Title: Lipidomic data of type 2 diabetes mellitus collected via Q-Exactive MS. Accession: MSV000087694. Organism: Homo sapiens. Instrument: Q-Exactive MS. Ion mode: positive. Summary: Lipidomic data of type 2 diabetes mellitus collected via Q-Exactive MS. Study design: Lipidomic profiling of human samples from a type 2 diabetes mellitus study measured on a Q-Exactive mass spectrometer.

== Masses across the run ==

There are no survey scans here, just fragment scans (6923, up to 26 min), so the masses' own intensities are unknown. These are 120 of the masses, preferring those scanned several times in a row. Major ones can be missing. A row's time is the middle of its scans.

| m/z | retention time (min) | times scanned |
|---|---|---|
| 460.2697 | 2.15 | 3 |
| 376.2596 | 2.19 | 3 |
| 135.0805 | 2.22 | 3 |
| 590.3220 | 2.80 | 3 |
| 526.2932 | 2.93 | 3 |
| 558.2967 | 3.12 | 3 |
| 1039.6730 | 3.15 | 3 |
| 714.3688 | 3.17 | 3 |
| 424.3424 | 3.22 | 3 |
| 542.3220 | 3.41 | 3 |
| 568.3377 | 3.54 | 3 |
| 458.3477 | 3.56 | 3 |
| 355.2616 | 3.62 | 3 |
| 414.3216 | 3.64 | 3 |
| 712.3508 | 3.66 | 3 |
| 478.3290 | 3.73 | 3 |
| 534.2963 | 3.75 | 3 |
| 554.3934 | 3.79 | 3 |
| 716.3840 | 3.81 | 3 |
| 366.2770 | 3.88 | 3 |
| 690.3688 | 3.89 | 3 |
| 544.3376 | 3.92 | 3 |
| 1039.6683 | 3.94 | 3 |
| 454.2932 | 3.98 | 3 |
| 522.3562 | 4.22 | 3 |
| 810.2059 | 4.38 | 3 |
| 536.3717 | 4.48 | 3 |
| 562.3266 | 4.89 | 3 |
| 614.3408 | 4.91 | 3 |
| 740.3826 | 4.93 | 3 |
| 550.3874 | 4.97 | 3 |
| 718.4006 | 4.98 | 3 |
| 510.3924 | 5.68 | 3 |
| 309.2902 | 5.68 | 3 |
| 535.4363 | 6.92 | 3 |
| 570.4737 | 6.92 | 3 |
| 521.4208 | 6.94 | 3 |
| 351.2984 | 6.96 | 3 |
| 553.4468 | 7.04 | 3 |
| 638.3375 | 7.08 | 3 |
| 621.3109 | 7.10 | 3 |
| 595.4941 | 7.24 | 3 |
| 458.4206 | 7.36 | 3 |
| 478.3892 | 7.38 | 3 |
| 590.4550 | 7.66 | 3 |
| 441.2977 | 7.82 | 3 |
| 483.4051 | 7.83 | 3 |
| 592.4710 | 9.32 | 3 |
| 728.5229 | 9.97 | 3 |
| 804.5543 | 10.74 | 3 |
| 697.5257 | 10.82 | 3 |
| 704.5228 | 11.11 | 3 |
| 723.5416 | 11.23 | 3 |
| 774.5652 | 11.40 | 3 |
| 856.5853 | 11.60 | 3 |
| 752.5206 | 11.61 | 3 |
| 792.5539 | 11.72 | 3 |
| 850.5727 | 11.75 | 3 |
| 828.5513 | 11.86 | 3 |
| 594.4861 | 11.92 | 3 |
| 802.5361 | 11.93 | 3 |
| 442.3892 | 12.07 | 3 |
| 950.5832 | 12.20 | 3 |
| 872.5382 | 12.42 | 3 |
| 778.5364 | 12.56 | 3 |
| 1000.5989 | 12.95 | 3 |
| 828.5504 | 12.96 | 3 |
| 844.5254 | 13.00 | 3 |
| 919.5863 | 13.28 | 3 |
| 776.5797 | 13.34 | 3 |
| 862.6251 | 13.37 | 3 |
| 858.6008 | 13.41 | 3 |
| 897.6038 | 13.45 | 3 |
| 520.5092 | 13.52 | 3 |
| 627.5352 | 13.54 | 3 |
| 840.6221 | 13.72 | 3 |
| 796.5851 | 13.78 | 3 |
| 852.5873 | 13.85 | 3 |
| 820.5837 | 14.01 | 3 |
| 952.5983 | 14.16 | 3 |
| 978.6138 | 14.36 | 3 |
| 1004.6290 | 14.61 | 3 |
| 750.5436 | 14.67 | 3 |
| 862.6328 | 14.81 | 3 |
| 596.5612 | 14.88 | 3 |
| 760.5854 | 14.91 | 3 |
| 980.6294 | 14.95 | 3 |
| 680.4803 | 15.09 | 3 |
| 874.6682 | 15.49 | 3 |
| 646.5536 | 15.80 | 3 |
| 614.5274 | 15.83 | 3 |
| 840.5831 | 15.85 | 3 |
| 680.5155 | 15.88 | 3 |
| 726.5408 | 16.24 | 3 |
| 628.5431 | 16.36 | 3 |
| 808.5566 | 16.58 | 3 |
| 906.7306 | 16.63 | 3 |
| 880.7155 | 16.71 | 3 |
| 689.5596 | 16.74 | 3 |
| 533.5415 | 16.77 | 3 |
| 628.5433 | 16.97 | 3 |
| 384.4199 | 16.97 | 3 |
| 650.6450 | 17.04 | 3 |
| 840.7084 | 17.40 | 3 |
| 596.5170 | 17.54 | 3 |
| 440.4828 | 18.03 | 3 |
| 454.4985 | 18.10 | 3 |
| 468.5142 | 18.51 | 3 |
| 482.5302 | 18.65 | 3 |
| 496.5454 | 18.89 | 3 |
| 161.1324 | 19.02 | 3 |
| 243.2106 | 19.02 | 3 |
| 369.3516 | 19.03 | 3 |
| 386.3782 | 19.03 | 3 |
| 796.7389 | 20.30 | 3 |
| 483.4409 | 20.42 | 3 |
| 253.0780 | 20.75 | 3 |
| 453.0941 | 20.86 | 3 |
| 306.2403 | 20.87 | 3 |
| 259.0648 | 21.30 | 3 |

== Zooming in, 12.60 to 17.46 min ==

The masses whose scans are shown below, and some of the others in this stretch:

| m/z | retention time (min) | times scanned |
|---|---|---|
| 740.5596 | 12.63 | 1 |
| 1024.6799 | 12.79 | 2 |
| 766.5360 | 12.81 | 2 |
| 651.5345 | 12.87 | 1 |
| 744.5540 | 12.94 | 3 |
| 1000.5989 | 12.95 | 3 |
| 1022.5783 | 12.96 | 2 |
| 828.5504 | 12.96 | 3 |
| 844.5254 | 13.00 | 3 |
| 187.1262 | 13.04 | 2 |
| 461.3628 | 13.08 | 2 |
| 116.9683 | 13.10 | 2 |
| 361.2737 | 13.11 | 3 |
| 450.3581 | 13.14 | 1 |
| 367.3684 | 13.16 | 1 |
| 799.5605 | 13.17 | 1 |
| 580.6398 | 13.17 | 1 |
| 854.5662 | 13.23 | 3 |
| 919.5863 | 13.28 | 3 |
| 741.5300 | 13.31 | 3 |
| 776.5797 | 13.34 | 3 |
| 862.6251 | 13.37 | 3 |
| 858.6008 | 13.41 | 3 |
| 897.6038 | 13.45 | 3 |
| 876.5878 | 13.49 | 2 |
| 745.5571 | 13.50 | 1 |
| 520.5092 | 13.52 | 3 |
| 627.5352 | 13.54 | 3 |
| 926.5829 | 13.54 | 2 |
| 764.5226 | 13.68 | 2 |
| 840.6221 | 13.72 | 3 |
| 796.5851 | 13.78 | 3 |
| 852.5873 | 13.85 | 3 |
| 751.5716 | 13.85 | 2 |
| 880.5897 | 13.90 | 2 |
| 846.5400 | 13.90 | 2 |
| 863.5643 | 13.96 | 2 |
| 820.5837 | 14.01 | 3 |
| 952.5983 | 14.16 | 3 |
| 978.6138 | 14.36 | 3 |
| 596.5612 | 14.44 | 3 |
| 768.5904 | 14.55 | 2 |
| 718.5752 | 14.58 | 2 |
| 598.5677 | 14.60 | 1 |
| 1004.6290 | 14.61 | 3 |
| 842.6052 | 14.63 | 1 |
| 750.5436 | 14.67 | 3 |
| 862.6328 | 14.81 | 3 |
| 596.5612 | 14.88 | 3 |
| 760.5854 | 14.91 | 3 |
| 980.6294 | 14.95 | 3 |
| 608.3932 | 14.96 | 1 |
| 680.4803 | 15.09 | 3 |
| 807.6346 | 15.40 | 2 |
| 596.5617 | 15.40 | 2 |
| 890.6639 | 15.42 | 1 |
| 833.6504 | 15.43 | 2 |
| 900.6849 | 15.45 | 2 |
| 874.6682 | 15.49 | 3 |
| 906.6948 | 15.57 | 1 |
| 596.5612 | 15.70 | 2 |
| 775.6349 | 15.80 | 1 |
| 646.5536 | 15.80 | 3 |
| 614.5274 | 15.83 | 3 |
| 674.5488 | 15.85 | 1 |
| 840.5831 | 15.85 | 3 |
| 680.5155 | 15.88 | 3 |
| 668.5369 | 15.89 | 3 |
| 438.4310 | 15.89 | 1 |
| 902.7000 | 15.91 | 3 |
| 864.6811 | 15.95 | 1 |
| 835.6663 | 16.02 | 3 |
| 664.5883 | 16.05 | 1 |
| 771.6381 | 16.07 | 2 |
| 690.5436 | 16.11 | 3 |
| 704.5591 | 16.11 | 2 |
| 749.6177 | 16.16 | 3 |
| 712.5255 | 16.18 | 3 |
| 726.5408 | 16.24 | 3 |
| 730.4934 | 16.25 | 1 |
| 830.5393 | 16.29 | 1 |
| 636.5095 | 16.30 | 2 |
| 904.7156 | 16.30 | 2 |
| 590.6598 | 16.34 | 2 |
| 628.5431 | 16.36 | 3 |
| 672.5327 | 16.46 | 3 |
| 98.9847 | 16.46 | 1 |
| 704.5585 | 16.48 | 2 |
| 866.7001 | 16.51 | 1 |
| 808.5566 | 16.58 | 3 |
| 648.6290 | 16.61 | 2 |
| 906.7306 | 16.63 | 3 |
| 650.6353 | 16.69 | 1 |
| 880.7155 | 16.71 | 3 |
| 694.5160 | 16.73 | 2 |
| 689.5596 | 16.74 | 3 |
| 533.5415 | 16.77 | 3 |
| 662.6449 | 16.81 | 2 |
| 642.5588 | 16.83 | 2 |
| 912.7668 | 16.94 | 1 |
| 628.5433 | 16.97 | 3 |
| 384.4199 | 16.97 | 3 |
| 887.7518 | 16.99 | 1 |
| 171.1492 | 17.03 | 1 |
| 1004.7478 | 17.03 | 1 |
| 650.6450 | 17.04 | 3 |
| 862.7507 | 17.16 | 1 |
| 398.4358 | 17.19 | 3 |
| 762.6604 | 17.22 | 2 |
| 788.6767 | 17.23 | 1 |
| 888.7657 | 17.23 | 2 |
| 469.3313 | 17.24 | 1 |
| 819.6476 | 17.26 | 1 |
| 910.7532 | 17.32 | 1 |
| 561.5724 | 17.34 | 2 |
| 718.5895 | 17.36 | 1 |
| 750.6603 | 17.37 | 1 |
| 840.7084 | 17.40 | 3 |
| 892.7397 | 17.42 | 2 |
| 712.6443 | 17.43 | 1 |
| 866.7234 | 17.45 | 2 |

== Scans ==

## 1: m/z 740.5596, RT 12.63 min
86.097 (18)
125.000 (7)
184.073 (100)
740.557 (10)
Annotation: Probably PC O-34:4, C42H78NO7P, as [M+H]+. (p = 0.89).
Assigned peaks: 740.557 C42H79NO7P+ precursor; 184.073 C5H15NO4P+; 125.000 C2H6O4P+; 86.097 C5H12N+

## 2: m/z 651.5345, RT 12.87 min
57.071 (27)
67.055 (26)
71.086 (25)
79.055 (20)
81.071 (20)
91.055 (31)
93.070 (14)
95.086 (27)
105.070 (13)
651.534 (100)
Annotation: Tentative composition C43H71O4+.
Assigned peaks: 651.534 C43H71O4+ precursor; 105.070 C8H9+; 95.086 C7H11+; 93.070 C7H9+; 91.055 C7H7+; 81.071 C6H9+; 79.055 C6H7+; 71.086 C5H11+; 67.055 C5H7+; 57.071 C4H9+

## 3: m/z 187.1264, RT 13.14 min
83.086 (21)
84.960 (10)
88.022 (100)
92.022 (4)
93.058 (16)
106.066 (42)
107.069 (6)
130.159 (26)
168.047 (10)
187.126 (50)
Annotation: [M+H]+ of C9H18N2S; a weak lead is 3-cyclohexyl-1,1-dimethylthiourea, CN(C)C(=S)NC1CCCCC1 or something close to it. (p = 0.52).
Possible structures for C9H18N2S [M+H]+ (probability): 3-cyclohexyl-1,1-dimethylthiourea, CN(C)C(=S)NC1CCCCC1, p=0.36; not listed, p=0.64
Assigned peaks: 187.126 C9H19N2S+ precursor; 93.058 C6H7N+•; 88.022 C3H6NS+; 83.086 C6H11+

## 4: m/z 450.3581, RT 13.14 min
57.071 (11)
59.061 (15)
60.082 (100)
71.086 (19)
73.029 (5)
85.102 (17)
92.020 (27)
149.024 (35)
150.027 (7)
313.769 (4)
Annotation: Small ions: 85.102 C6H13+, 71.086 C5H11+, 59.061 C2H7N2+.

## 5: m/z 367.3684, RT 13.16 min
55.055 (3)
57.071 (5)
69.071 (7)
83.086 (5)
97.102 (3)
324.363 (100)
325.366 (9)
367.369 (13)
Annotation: Likely formula C23H46N2O ([M+H]+, ion C23H47N2O+).

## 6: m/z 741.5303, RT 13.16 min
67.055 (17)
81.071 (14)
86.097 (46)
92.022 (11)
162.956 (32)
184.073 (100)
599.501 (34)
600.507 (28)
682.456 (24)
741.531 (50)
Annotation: Small ions: 86.097 C5H12N+, 81.071 C6H9+, 67.055 C5H7+.

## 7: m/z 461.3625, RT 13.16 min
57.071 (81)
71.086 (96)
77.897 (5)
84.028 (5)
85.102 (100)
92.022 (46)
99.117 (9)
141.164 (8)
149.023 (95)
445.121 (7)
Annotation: [M+H]+ of C29H48O4; a weak lead is CC(C)CCCCCCCCOC(=O)c1ccccc1C(=O)OCCCCCCCC(C)C or something close to it. (p = 0.51). Likely class: Benzene and substituted derivatives.
Possible structures for C29H48O4 [M+H]+ (probability): CC(C)CCCCCCCCOC(=O)c1ccccc1C(=O)OCCCCCCCC(C)C, p=0.16; 1-O-decyl 2-O-undecyl benzene-1,2-dicarboxylate, CCCCCCCCCCCOC(=O)c1ccccc1C(=O)OCCCCCCCCCC, p=0.08; CC(C)CCCCCCCCCCOC(=O)c1ccccc1C(=O)OCCCCCC(C)C, p=0.05; 1-O-decyl 2-O-(9-methyldecyl) benzene-1,2-dicarboxylate, CCCCCCCCCCOC(=O)c1ccccc1C(=O)OCCCCCCCCC(C)C, p=0.04; 2-O-(8-methylnonyl) 1-O-undecyl benzene-1,2-dicarboxylate, CCCCCCCCCCCOC(=O)c1ccccc1C(=O)OCCCCCCCC(C)C, p=0.03; not listed, p=0.64
Assigned peaks: 149.023 C8H5O3+; 141.164 C10H21+; 99.117 C7H15+; 85.102 C6H13+; 71.086 C5H11+; 57.071 C4H9+

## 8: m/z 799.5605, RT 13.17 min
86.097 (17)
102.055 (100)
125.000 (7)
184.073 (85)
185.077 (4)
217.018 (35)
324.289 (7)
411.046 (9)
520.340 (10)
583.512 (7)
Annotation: Small ions: 102.055 C4H8NO2+, 86.097 C5H12N+.

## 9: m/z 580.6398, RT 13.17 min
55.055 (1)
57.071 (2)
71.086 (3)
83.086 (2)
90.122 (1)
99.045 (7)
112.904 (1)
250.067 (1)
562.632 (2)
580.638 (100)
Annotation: Tentative composition C39H82NO+.

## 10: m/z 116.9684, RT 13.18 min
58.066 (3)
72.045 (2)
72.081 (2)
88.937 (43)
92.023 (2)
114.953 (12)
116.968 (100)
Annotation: Likely inorganic or metal-containing ion. (p = 0.80)

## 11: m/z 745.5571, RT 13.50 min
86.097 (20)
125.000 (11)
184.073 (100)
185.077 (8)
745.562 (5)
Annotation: Tentative composition C41H79NO8P+.

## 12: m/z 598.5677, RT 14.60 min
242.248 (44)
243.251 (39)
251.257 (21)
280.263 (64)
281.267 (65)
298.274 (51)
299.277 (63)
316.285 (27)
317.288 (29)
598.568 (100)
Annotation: Tentative composition C37H74NO4+. The selected precursor is its M+2 isotope peak.

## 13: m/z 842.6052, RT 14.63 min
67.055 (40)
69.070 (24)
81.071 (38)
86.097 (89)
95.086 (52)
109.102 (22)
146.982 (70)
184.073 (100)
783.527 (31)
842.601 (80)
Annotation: Small ions: 109.102 C8H13+, 95.086 C7H11+, 86.097 C5H12N+, 81.071 C6H9+, 69.070 C5H9+, 67.055 C5H7+.

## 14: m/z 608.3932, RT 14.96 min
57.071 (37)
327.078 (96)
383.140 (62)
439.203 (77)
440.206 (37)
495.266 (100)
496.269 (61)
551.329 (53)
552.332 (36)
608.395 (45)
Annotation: Neutral losses: C4H8 to 552.332.

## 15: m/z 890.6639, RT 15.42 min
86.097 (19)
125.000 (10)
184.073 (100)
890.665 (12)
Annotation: [M+H]+ of PC 44:6, C52H92NO8P (rule-based lipid annotation).
Assigned peaks: 890.665 C52H93NO8P+ precursor; 184.073 C5H15NO4P+; 125.000 C2H6O4P+; 86.097 C5H12N+

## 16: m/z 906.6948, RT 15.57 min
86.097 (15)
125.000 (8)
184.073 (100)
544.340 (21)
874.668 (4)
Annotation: Ion formula C53H97NO8P+; adduct and structure open. (p = 0.98). Likely class: Glycerophospholipids.
Assigned peaks: 184.073 C5H15NO4P+; 125.000 C2H6O4P+; 86.097 C5H12N+

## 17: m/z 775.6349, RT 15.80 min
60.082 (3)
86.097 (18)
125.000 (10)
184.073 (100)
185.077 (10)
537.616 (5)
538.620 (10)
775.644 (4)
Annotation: Probably SM 38:1;O3, C43H88N2O7P, as [M]+. (p = 0.83).
Assigned peaks: 775.644 C43H88N2O7P+ precursor; 184.073 C5H15NO4P+; 125.000 C2H6O4P+; 86.097 C5H12N+

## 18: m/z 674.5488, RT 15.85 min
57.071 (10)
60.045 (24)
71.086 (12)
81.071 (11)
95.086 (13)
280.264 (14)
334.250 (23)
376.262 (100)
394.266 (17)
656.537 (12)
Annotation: Formula C38H76NO6P ([M+H]+), rings plus double bonds: 2. No structure assigned.
Assigned peaks: 376.262 C19H39NO4P+; 334.250 C21H34O3+•; 280.264 C18H34NO+; 95.086 C7H11+; 81.071 C6H9+; 71.086 C5H11+; 60.045 C2H6NO+; 57.071 C4H9+

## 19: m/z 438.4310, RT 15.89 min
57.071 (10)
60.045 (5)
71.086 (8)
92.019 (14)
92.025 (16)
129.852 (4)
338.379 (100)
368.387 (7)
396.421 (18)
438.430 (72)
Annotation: Ion formula C28H56NO2+; adduct and structure open. (p = 0.97).
Assigned peaks: 438.430 C28H56NO2+ precursor; 396.421 C26H54NO+; 338.379 C23H48N+; 71.086 C5H11+; 60.045 C2H6NO+; 57.071 C4H9+

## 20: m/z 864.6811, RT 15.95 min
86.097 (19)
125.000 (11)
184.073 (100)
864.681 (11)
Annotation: Level 4: C51H95NO7P+.
Assigned peaks: 864.681 C51H95NO7P+ precursor; 184.073 C5H15NO4P+; 125.000 C2H6O4P+; 86.097 C5H12N+

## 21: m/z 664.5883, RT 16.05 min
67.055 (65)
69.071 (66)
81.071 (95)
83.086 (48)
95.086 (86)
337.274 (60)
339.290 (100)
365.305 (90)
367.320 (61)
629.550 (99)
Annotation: Ion formula C41H78NO5+; adduct and structure open. (p = 0.97). Likely class: Glycerolipids.
Assigned peaks: 339.290 C21H39O3+; 95.086 C7H11+; 83.086 C6H11+; 81.071 C6H9+; 69.071 C5H9+; 67.055 C5H7+

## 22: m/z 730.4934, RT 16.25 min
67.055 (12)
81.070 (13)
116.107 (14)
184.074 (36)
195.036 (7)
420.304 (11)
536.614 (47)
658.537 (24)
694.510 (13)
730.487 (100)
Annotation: Small ions: 116.107 C6H14NO+, 81.070 C6H9+, 67.055 C5H7+.

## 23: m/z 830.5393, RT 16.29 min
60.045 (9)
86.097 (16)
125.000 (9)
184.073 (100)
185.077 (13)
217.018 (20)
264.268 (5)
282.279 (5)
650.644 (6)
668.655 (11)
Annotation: Small ions: 86.097 C5H12N+, 60.045 C2H6NO+.

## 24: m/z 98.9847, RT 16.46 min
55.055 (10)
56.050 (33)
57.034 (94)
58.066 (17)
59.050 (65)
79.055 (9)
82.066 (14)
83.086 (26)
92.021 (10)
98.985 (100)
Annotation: No annotation.

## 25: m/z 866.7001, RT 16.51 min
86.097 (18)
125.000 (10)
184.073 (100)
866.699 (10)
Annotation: Level 4: C51H97NO7P+.
Assigned peaks: 866.699 C51H97NO7P+ precursor; 184.073 C5H15NO4P+; 125.000 C2H6O4P+; 86.097 C5H12N+

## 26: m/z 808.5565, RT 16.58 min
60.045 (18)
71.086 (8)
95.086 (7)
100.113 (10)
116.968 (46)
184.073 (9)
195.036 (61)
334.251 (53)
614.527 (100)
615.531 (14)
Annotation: Small ions: 100.113 C6H14N+, 95.086 C7H11+, 71.086 C5H11+.

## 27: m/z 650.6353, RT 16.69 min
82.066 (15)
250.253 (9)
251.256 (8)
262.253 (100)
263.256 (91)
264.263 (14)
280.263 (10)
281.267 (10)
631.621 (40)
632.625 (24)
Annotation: Tentative composition C42H82NO3+. The selected precursor is its M+2 isotope peak.

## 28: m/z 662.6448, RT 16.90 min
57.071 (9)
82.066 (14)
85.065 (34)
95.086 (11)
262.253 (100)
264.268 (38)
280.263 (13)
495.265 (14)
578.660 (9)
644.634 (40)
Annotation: Lipid: Cer 43:2;O2 (C43H83NO3, [M+H]+).
Assigned peaks: 578.660 C40H84N+; 95.086 C7H11+; 85.065 C5H9O+; 82.066 C5H8N+; 57.071 C4H9+

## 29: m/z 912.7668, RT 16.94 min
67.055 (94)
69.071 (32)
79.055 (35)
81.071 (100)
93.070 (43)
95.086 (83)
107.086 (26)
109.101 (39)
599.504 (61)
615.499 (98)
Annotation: Tentative composition C57H102NO7+.
Assigned peaks: 615.499 C39H67O5+; 599.504 C39H67O4+; 109.101 C8H13+; 107.086 C8H11+; 95.086 C7H11+; 93.070 C7H9+; 81.071 C6H9+; 79.055 C6H7+; 69.071 C5H9+; 67.055 C5H7+

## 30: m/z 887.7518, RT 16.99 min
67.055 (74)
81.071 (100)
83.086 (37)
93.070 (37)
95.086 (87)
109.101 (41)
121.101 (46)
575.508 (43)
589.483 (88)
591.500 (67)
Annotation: Small ions: 121.101 C9H13+, 109.101 C8H13+, 95.086 C7H11+, 93.070 C7H9+, 83.086 C6H11+, 81.071 C6H9+, 67.055 C5H7+.

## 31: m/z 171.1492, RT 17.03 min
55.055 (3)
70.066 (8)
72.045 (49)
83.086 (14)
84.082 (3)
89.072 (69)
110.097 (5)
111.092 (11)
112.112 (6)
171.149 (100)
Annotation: Likely formula C9H18N2O ([M+H]+, ion C9H19N2O+). (p = 0.92).
Possible structures for C9H18N2O [M+H]+ (probability): 3-Cyclohexyl-1,1-dimethylurea, CN(C)C(=O)NC1CCCCC1, p=0.28; not listed, p=0.72
Assigned peaks: 171.149 C9H19N2O+ precursor; 112.112 C7H14N+; 111.092 C6H11N2+; 110.097 C7H12N+; 89.072 C3H9N2O+; 84.082 C5H10N+; 83.086 C6H11+; 72.045 C3H6NO+; 70.066 C4H8N+; 55.055 C4H7+

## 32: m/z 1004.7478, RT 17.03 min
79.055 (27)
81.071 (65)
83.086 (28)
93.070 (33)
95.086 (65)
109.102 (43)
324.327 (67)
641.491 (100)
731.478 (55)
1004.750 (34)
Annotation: Small ions: 109.102 C8H13+, 95.086 C7H11+, 93.070 C7H9+, 83.086 C6H11+, 81.071 C6H9+, 79.055 C6H7+.

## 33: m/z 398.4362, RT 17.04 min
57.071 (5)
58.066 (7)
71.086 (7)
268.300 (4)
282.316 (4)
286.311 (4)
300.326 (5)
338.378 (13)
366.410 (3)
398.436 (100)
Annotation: Ion formula C26H56NO+; adduct and structure open. (p = 0.98). Likely class: Organonitrogen compounds.
Assigned peaks: 398.436 C26H56NO+ precursor; 366.410 C25H52N+; 338.378 C23H48N+; 300.326 C19H42NO+; 286.311 C18H40NO+; 282.316 C19H40N+; 268.300 C18H38N+; 71.086 C5H11+; 58.066 C3H8N+; 57.071 C4H9+

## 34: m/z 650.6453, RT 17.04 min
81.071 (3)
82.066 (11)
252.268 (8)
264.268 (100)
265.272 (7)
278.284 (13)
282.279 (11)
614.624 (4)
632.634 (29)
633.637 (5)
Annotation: The fragments point to ceramide: Cer 18:1;O2/24:0, C42H83NO3, [M+H]+. Double-bond positions are not determined.
Assigned peaks: 614.624 C42H80NO+; 82.066 C5H8N+

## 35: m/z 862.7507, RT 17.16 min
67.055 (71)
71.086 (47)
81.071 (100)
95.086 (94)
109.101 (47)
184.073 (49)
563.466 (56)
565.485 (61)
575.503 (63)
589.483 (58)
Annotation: Formula only (level 4): ion C53H100NO7+; adduct uncertain.
Assigned peaks: 589.483 C37H65O5+; 565.485 C35H65O5+; 109.101 C8H13+; 95.086 C7H11+; 81.071 C6H9+; 71.086 C5H11+; 67.055 C5H7+

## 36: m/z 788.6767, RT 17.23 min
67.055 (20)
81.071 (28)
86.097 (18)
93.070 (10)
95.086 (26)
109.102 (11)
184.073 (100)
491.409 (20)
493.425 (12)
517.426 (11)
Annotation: Precursor ion composition C49H90NO6+; no structure assigned.
Assigned peaks: 517.426 C33H57O4+; 109.102 C8H13+; 95.086 C7H11+; 93.070 C7H9+; 86.097 C5H12N+; 81.071 C6H9+; 67.055 C5H7+

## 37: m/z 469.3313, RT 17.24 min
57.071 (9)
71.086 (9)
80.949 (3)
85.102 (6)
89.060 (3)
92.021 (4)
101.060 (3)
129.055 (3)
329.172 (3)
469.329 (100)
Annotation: Tentative composition C28H46NaO4+. (p = 0.63).
Assigned peaks: 469.329 C28H46NaO4+ precursor; 129.055 C6H9O3+; 101.060 C5H9O2+; 85.102 C6H13+; 71.086 C5H11+; 57.071 C4H9+

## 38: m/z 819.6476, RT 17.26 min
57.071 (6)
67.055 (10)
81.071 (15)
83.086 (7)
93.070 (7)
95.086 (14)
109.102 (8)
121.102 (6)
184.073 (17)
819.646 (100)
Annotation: Small ions: 121.102 C9H13+, 109.102 C8H13+, 95.086 C7H11+, 93.070 C7H9+, 83.086 C6H11+, 81.071 C6H9+, 67.055 C5H7+.

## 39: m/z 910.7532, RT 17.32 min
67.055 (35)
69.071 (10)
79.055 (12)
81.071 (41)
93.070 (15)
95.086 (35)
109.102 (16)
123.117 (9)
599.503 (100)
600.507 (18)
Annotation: Ion formula C57H100NO7+; adduct and structure open. (p = 0.90).
Assigned peaks: 123.117 C9H15+; 109.102 C8H13+; 95.086 C7H11+; 93.070 C7H9+; 81.071 C6H9+; 79.055 C6H7+; 69.071 C5H9+; 67.055 C5H7+

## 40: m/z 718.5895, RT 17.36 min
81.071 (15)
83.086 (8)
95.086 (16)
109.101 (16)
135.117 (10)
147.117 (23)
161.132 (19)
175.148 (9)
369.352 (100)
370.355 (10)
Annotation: Small ions: 135.117 C10H15+, 109.101 C8H13+, 95.086 C7H11+, 83.086 C6H11+, 81.071 C6H9+.

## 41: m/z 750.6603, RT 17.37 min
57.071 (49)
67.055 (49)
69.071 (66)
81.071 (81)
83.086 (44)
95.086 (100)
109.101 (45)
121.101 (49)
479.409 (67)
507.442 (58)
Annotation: Ion formula C46H88NO6+; adduct and structure open. (p = 1.00). Likely class: Glycerolipids.
Assigned peaks: 507.442 C32H59O4+; 121.101 C9H13+; 109.101 C8H13+; 95.086 C7H11+; 83.086 C6H11+; 81.071 C6H9+; 69.071 C5H9+; 67.055 C5H7+; 57.071 C4H9+

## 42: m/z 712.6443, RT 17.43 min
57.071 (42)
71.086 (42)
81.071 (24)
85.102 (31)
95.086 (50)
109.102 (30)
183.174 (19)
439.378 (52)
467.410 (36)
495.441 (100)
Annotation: [M+NH4]+ of TG 40:0, C43H82O6 (rule-based lipid annotation).
Assigned peaks: 495.441 C31H59O4+; 467.410 C29H55O4+; 183.174 C12H23O+; 109.102 C8H13+; 95.086 C7H11+; 85.102 C6H13+; 81.071 C6H9+; 71.086 C5H11+; 57.071 C4H9+

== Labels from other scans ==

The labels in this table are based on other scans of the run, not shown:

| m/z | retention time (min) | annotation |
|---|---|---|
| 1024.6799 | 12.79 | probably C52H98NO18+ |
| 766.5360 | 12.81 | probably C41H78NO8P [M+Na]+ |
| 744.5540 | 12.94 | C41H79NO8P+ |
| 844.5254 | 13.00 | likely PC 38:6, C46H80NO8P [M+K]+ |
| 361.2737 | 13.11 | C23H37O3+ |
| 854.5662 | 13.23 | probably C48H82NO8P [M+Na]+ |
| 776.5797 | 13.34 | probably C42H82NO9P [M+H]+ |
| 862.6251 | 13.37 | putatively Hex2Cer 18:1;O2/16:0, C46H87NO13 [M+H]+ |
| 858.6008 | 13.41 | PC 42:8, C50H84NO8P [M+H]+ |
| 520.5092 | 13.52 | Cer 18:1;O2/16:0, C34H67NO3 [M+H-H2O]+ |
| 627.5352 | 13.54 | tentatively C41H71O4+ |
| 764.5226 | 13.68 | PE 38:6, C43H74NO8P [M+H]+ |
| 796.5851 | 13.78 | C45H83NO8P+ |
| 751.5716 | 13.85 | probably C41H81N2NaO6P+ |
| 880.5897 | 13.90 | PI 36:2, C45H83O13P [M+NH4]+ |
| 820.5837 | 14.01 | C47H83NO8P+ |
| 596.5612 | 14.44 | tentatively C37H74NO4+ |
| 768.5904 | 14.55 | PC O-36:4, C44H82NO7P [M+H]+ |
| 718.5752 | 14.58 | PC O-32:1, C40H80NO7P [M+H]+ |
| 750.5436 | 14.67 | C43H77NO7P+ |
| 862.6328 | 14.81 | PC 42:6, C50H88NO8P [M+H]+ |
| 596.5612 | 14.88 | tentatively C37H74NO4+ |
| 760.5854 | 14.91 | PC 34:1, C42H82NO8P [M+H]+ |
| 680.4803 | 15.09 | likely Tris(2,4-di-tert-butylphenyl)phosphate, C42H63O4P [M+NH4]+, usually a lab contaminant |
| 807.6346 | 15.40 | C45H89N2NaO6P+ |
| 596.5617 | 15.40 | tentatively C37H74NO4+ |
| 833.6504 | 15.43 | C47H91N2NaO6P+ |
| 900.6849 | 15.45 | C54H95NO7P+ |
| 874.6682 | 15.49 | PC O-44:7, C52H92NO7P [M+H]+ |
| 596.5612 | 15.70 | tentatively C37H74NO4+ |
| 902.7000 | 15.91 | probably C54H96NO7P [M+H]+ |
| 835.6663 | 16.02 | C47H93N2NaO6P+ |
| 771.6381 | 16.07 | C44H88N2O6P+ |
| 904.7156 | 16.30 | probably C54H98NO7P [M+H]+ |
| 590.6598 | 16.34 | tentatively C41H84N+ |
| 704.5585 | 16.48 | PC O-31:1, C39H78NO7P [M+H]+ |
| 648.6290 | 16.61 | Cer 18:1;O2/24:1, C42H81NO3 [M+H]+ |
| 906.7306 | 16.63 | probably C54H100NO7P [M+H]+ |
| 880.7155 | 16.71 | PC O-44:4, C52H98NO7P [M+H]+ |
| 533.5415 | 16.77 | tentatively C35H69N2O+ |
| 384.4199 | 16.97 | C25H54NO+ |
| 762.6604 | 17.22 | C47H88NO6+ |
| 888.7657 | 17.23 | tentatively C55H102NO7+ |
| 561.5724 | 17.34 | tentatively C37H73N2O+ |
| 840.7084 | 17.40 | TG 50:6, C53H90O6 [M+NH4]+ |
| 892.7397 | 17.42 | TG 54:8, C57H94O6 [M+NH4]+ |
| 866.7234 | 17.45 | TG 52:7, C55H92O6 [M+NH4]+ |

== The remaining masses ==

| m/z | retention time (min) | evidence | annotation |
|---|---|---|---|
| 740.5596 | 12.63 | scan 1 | likely PC O-34:4, C42H78NO7P [M+H]+ |
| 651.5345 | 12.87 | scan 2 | tentatively C43H71O4+ |
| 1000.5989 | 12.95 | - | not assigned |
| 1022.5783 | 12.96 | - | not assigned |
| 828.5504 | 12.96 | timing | probably [M+Na]+ of the molecule that gives 844.5254 (likely PC 38:6) |
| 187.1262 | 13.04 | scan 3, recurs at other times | tentatively 3-cyclohexyl-1,1-dimethylthiourea or an isomer, C9H18N2S [M+H]+ (perhaps background, or a peak's tail) |
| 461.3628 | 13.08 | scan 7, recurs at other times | tentatively CC(C)CCCCCCCCOC(=O)c1ccccc1C(=O)OCCCCCCCC(C)C or an isomer, C29H48O4 [M+H]+, usually a lab contaminant (perhaps background, or a peak's tail) |
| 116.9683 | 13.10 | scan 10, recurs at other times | probably an inorganic or metal-containing ion (perhaps background, or a peak's tail) |
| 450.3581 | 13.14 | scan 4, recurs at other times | not assigned (perhaps background, or a peak's tail) |
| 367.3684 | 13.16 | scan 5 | probably C23H46N2O [M+H]+ |
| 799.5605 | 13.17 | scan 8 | not assigned |
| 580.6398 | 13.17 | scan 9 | tentatively C39H82NO+ |
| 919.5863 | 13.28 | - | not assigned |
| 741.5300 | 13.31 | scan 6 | not assigned |
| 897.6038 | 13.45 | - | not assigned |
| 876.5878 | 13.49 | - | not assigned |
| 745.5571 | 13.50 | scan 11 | perhaps an isotope peak of C41H79NO8P+ |
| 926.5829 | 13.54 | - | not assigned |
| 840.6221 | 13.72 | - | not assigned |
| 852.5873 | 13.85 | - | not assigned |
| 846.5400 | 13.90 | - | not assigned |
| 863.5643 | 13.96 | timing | probably [M+H]+ of the molecule that gives 880.5897 (PI 36:2) |
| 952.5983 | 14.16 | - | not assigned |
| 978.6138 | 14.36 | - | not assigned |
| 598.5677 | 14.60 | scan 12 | perhaps an isotope peak of C37H74NO4+ |
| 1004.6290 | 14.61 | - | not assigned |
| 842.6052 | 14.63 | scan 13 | not assigned |
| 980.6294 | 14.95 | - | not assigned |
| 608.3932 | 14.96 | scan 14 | not assigned |
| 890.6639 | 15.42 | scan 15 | PC 44:6, C52H92NO8P [M+H]+ |
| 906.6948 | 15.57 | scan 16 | C53H97NO8P+ |
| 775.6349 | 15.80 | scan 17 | likely SM 38:1;O3, C43H88N2O7P [M]+ |
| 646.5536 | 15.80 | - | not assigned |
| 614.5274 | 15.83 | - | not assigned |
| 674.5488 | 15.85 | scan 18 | probably C38H76NO6P [M+H]+ |
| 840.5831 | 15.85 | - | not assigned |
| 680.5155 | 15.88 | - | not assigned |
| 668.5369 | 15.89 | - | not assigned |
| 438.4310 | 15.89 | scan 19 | C28H56NO2+ |
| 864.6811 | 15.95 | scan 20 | C51H95NO7P+ |
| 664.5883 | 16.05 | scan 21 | C41H78NO5+ |
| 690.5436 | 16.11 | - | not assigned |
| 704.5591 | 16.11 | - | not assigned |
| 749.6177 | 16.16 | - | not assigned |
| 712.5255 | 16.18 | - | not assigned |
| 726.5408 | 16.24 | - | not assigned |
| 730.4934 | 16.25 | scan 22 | not assigned |
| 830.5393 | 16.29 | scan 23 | not assigned |
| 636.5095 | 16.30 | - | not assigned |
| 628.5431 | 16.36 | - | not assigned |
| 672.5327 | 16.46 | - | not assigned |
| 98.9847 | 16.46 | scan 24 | not assigned |
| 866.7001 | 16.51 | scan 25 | C51H97NO7P+ |
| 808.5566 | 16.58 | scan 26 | not assigned |
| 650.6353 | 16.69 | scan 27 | perhaps an isotope peak of C42H82NO3+ |
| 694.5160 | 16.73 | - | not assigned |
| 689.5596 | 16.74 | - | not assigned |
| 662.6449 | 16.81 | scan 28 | Cer 43:2;O2, C43H83NO3 [M+H]+ |
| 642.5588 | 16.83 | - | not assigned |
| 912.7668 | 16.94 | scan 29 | tentatively C57H102NO7+ |
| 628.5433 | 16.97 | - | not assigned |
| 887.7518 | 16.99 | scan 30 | not assigned |
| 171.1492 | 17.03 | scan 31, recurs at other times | probably C9H18N2O [M+H]+ (perhaps background, or a peak's tail) |
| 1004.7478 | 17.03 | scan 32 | not assigned |
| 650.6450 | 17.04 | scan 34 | Cer 18:1;O2/24:0, C42H83NO3 [M+H]+ |
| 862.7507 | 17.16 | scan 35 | C53H100NO7+ |
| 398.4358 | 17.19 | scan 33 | C26H56NO+ |
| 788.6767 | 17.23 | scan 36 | C49H90NO6+ |
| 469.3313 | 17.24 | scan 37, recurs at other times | tentatively C28H46NaO4+ (perhaps background, or a peak's tail) |
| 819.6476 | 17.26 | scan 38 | not assigned |
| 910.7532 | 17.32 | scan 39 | C57H100NO7+ |
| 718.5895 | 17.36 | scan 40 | not assigned |
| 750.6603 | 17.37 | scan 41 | C46H88NO6+ |
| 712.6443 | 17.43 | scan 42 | TG 40:0, C43H82O6 [M+NH4]+ |

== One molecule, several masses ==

- At 13.00 min, 2 masses probably come from one molecule, likely PC 38:6 (C46H80NO8P): 844.5254 [M+K]+ and 828.5504 [M+Na]+.
- At 13.90 min, 2 masses probably come from one molecule, PI 36:2 (C45H83O13P): 880.5897 [M+NH4]+ and 863.5643 [M+H]+.